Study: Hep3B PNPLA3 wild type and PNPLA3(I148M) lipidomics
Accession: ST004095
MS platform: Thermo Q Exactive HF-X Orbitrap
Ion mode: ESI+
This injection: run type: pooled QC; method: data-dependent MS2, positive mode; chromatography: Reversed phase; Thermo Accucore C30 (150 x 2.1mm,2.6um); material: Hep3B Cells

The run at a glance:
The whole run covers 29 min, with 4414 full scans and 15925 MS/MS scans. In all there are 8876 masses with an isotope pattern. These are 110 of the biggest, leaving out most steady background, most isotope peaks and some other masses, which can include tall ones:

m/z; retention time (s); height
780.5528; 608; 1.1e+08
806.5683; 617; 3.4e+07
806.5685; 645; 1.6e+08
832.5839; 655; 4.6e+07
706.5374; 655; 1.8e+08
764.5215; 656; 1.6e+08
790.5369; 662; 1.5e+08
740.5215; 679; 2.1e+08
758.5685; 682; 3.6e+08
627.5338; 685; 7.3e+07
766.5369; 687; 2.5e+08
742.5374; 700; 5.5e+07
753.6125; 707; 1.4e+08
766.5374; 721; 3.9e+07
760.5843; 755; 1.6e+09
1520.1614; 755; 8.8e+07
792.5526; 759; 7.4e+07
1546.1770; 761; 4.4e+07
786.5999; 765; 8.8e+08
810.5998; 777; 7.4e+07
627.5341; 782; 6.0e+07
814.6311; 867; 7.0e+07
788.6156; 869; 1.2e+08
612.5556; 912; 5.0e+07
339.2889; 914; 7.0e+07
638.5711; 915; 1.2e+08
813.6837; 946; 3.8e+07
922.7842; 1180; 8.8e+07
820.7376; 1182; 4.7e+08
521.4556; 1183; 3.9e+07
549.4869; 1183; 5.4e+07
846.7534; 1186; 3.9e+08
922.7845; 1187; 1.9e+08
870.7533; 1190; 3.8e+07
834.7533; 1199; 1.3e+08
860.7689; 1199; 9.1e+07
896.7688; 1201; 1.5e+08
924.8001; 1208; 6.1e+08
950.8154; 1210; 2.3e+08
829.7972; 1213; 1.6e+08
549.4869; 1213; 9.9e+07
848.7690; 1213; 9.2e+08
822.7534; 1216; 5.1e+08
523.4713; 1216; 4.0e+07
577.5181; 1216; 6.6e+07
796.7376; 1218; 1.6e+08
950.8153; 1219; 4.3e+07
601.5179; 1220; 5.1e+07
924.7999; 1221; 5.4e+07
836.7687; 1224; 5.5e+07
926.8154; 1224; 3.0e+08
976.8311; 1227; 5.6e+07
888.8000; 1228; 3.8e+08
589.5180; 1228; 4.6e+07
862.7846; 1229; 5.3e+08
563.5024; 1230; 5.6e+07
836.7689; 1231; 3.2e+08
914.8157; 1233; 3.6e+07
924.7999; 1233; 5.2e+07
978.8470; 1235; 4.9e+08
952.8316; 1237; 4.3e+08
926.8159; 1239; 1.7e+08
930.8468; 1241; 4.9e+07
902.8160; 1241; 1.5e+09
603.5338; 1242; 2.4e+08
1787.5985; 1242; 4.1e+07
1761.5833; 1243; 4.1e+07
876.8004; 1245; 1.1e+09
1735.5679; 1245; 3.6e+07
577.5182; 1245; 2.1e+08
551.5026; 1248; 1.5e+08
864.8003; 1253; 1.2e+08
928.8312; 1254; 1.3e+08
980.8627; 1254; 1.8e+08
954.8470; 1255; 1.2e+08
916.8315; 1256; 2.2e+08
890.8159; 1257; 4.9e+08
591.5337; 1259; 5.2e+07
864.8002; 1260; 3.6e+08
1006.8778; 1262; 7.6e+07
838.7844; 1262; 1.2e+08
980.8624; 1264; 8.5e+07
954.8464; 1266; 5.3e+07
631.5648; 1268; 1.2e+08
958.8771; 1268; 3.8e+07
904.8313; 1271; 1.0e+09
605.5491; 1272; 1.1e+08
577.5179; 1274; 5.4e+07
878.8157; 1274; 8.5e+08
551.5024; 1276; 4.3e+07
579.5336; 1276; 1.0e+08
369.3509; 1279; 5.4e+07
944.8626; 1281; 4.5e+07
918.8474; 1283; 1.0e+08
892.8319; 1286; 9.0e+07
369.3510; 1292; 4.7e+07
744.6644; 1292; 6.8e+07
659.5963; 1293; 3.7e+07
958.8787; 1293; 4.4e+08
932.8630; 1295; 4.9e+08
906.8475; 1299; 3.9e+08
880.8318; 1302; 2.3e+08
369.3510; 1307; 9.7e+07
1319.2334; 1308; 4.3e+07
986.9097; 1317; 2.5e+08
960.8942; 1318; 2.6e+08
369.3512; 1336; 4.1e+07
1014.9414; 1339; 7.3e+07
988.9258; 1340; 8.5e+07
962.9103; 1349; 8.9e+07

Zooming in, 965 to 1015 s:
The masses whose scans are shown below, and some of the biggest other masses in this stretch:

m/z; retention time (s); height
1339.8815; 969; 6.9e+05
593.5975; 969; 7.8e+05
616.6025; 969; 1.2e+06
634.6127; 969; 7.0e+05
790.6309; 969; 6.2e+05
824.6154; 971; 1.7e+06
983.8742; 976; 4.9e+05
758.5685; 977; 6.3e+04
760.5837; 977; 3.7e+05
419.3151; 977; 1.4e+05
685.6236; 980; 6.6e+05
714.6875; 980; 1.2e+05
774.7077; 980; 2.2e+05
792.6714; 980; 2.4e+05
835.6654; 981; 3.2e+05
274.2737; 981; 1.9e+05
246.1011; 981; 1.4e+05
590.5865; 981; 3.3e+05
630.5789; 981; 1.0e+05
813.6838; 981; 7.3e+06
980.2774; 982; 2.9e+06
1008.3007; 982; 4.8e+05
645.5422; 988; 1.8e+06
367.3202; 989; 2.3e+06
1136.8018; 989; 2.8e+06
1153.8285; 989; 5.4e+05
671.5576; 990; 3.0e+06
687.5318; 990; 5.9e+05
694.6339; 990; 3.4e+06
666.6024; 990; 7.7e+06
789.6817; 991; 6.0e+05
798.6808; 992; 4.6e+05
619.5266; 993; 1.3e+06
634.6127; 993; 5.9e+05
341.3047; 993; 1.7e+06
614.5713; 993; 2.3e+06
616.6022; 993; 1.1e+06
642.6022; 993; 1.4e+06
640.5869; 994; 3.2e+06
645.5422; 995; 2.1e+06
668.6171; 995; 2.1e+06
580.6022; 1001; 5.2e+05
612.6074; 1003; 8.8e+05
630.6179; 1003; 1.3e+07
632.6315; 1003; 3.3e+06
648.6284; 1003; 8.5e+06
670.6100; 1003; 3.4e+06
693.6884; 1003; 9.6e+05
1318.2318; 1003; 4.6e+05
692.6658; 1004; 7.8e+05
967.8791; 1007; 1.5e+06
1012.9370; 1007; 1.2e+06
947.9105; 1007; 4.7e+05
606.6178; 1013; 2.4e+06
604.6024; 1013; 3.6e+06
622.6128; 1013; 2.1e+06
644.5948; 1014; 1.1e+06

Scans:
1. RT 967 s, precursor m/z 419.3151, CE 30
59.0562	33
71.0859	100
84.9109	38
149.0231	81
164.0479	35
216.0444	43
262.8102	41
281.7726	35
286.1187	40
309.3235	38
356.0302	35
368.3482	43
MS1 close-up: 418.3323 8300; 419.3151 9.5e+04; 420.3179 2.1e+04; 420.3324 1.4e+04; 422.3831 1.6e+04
Ion formula probably C26H43O4+. Some main peaks are unassigned, so the spectrum may be mixed.

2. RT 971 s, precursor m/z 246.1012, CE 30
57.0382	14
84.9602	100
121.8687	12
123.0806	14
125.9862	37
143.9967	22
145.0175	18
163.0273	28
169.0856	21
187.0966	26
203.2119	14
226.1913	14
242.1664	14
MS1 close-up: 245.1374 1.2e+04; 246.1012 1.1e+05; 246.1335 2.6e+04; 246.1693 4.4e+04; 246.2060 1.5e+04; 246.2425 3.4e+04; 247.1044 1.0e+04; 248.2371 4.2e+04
Likely calcium adduct ion: CaC9H20NO4+. Estimated probability 0.51. The spectrum may be mixed.

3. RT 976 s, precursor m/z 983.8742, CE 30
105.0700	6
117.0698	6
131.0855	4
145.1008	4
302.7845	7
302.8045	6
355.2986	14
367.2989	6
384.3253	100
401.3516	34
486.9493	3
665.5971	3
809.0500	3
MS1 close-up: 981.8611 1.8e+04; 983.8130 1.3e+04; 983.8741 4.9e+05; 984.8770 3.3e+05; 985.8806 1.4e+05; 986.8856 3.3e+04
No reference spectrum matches. No formula scored well.

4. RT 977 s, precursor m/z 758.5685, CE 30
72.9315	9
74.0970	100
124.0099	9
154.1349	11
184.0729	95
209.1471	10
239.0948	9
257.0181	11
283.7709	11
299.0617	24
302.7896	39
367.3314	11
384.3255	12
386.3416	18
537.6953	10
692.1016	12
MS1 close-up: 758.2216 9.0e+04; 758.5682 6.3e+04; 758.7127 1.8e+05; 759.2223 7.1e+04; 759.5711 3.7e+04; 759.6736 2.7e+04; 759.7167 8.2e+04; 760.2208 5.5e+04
Likely formula C42H80NO8P ([M+H]+, ion C42H81NO8P+). Estimated probability 0.85. The spectrum may be mixed.
Peak formulas, by exact mass:
m/z 386.3416 C26H44NO+
m/z 184.0729 C5H15NO4P+
m/z 74.0970 C4H12N+

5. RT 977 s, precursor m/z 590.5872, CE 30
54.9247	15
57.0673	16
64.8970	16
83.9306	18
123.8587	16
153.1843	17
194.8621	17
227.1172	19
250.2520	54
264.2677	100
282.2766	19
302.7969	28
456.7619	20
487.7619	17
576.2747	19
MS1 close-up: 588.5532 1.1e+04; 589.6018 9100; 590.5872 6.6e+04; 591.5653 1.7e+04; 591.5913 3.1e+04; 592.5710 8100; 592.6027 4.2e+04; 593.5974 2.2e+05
Level 3: Cer 39:1;O2 | C39H77NO3 | [M+H-H2O]+.

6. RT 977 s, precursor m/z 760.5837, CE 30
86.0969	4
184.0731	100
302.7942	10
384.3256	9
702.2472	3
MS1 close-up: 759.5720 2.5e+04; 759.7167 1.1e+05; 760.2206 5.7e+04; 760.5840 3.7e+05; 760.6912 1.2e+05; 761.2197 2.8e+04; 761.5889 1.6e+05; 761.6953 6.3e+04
phosphatidylcholine; PC 34:1; C42H82NO8P; [M+H]+.
Peak formulas, by exact mass:
m/z 184.0731 C5H15NO4P+

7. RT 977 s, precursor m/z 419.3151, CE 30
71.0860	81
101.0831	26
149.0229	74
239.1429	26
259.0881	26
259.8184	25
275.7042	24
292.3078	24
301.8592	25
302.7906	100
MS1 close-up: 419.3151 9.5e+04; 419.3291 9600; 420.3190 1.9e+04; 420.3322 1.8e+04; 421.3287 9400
Ion formula probably C26H43O4+. Some main peaks are unassigned, so the spectrum may be mixed.

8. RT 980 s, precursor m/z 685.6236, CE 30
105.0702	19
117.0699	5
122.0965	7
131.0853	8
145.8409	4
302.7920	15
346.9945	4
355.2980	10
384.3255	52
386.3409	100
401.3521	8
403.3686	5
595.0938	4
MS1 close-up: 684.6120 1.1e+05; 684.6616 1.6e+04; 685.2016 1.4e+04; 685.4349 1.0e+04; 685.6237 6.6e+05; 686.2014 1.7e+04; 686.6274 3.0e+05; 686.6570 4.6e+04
Ion formula probably C44H81N2O3+.

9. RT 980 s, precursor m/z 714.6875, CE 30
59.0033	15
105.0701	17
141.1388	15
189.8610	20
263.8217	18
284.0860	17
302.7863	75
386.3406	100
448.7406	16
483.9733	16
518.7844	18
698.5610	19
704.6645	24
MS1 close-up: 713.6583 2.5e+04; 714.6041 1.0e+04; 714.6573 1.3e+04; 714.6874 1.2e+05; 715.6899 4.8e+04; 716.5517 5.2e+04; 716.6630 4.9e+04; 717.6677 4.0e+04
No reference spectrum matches. No formula scored well.

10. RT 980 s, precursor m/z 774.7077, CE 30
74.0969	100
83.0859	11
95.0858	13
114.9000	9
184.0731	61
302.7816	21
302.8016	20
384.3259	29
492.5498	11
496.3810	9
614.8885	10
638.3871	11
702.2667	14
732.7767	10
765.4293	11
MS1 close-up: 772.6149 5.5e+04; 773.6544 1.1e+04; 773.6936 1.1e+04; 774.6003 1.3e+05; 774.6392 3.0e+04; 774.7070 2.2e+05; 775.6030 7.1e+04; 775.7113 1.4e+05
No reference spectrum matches. No formula scored well.

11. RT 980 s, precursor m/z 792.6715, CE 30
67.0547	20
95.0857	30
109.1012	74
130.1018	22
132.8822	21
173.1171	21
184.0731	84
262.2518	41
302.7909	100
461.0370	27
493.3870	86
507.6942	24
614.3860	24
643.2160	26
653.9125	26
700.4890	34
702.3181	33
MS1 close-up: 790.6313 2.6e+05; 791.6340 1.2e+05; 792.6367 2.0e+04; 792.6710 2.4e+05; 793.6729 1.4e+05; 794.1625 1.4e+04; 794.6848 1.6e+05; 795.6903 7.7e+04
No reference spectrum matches. No formula scored well.

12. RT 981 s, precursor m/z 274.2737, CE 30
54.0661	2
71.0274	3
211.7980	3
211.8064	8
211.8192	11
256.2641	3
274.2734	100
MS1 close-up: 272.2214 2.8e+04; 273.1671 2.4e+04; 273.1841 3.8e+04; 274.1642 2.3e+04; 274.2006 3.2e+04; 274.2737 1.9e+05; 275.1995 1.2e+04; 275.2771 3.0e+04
Ion formula probably C16H36NO2+.

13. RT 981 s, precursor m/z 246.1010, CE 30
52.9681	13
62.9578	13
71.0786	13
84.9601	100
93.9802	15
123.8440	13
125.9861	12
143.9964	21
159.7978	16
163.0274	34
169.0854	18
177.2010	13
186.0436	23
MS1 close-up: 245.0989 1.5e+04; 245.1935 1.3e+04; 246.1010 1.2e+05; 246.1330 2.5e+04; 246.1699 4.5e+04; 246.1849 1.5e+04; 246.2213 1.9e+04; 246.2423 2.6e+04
Likely calcium adduct ion: CaC9H20NO4+. Estimated probability 0.51. The spectrum may be mixed.

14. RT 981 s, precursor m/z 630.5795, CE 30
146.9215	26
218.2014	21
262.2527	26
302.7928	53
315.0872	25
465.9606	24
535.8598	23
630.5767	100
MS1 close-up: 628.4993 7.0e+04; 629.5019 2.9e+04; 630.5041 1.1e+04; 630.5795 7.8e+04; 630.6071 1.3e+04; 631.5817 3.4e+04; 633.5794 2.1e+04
Reads as inorganic or metal-containing ion. Estimated probability 0.65.

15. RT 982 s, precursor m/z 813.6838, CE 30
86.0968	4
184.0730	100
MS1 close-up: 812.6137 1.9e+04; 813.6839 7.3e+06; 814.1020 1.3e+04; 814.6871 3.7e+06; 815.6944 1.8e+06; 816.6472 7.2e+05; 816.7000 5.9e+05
Likely formula C47H93N2O6P ([M+H]+, ion C47H94N2O6P+). Estimated probability 0.99.
Peak formulas, by exact mass:
m/z 184.0730 C5H15NO4P+
m/z 86.0968 C5H12N+

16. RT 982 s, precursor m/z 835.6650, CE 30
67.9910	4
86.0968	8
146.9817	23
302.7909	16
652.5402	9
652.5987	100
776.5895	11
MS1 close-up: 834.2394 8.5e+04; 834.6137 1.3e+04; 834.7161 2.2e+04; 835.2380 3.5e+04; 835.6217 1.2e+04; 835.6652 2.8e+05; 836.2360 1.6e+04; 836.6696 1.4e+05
Elutes with scan 15, and the two masses fit one molecule, C47H93N2O6P, as [M+H]+ there and [M+Na]+ here. The ion is then C47H93N2NaO6P+.

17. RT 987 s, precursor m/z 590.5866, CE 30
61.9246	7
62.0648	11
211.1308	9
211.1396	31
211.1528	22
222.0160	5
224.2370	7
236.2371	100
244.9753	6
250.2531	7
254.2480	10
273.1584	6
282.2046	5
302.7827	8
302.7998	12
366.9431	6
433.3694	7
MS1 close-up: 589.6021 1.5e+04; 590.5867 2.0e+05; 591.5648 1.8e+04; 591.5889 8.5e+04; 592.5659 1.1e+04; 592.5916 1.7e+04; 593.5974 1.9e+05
Likely the lipid Cer 39:1;O2 (C39H77NO3, [M+H-H2O]+). Estimated probability 0.74.
Peak formulas, by exact mass:
m/z 254.2480 C16H32NO+
m/z 250.2531 C17H32N+
m/z 236.2371 C16H30N+
m/z 224.2370 C15H30N+

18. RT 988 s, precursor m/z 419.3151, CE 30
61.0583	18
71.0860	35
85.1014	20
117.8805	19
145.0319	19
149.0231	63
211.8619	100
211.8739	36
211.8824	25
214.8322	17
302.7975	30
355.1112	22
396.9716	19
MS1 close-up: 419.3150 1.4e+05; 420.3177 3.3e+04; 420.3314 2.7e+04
Composition C26H43O4+; not identified further. A better scan would help confirm this. Some main peaks are unassigned, so the spectrum may be mixed.

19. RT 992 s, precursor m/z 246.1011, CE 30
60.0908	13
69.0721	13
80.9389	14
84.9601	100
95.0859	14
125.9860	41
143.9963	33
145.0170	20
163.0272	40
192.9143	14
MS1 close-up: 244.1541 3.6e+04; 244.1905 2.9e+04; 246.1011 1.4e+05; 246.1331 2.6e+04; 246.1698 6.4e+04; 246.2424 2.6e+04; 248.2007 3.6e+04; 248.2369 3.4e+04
Likely calcium adduct ion: CaC9H20NO4+. Estimated probability 0.85.

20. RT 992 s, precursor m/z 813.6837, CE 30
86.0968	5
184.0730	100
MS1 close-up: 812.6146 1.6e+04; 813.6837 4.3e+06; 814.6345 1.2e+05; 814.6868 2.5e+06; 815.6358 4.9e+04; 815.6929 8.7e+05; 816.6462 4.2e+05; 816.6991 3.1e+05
Likely formula C47H93N2O6P ([M+H]+, ion C47H94N2O6P+). Estimated probability 0.99. Class: Sphingolipids.
Peak formulas, by exact mass:
m/z 184.0730 C5H15NO4P+
m/z 86.0968 C5H12N+

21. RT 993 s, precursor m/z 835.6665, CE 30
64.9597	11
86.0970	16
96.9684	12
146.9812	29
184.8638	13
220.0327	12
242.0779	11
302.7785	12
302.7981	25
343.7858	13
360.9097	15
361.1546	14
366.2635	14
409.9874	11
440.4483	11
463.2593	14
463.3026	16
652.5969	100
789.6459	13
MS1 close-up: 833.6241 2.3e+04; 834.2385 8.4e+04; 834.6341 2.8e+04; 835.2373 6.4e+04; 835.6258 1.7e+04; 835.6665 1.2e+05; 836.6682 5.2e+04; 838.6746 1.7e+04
Elutes with scan 15, and the two masses fit one molecule, C47H93N2O6P, as [M+H]+ there and [M+Na]+ here. Likely the lipid SM 42:2;O2 (C47H93N2O6P, [M+Na]+). A better scan would help confirm this. Estimated probability 0.88.
Peak formulas, by exact mass:
m/z 440.4483 C28H58NO2+
m/z 96.9684 H2O4P+
m/z 86.0970 C5H12N+

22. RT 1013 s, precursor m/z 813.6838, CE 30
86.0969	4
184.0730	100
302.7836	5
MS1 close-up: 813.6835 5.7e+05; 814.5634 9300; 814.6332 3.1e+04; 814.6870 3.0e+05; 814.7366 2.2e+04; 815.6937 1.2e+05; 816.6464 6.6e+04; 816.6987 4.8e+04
This mass peaks at the same time as that of scan 21, and together they fit one molecule, C47H93N2O6P, as [M+Na]+ there and [M+H]+ here. Lipid: SM 42:2;O2 (C47H93N2O6P, [M+H]+).
Peak formulas, by exact mass:
m/z 184.0730 C5H15NO4P+

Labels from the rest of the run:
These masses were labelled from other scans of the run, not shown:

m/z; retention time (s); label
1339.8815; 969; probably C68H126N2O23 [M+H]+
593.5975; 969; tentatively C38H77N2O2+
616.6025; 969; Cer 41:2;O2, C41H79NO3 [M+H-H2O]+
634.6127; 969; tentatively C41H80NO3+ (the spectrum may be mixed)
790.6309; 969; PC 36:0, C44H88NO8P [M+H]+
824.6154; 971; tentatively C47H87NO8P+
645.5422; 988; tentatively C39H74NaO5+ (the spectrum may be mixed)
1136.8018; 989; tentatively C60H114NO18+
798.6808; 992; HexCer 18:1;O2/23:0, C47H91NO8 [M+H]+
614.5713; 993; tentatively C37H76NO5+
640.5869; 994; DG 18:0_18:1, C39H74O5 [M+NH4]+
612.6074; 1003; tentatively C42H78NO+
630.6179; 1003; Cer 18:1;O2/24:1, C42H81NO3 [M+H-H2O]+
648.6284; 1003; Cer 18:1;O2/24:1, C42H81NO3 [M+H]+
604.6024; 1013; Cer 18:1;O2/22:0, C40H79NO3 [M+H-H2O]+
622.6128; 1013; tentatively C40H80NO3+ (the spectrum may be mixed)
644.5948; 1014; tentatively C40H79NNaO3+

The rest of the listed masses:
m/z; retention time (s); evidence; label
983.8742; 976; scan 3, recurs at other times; no label (perhaps background, or a peak's tail)
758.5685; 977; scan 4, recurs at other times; probably C42H80NO8P [M+H]+ (the spectrum may be mixed) (perhaps background, or a peak's tail)
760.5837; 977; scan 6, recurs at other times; PC 34:1, C42H82NO8P [M+H]+ (perhaps background, or a peak's tail)
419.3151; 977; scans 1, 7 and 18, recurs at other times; tentatively C26H43O4+ (the spectrum may be mixed) (perhaps background, or a peak's tail)
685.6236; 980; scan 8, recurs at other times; tentatively C44H81N2O3+ (perhaps background, or a peak's tail)
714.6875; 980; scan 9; no label
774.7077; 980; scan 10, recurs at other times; no label (perhaps background, or a peak's tail)
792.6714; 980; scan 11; no label
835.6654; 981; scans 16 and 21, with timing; probably [M+Na]+ of the molecule that gives 813.6838 (SM 42:2;O2)
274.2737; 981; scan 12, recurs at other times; tentatively C16H36NO2+ (perhaps background, or a peak's tail)
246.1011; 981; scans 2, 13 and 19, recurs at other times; probably a calcium adduct ion (perhaps background, or a peak's tail)
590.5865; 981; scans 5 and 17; Cer 39:1;O2, C39H77NO3 [M+H-H2O]+
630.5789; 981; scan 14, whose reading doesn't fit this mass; no label
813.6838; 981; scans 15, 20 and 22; SM 42:2;O2, C47H93N2O6P [M+H]+
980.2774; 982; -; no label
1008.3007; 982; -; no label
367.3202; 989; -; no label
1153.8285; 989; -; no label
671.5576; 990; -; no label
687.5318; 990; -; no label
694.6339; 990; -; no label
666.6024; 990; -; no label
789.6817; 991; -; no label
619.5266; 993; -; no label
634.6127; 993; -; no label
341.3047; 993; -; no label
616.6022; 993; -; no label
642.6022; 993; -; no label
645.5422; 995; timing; probably [M+Na]+ of the molecule that gives 640.5869 (DG 18:0_18:1)
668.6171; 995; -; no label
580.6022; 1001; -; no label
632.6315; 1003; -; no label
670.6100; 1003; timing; probably [M+Na]+ of the molecule that gives 648.6284 (Cer 18:1;O2/24:1)
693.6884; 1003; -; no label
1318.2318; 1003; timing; probably [2M+Na]+ of the molecule that gives 648.6284 (Cer 18:1;O2/24:1)
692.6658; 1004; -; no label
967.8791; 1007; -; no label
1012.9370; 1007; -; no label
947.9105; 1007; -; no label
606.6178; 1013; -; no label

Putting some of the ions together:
- At 981 s, 2 masses probably come from one molecule, SM 42:2;O2 (C47H93N2O6P): 813.6838 [M+H]+ and 835.6654 [M+Na]+.
- At 994 s, 2 masses probably come from one molecule, DG 18:0_18:1 (C39H74O5): 640.5869 [M+NH4]+ and 645.5422 [M+Na]+.
- At 1003 s, 3 masses probably come from one molecule, Cer 18:1;O2/24:1 (C42H81NO3): 648.6284 [M+H]+, 670.6100 [M+Na]+ and 1318.2318 [2M+Na]+.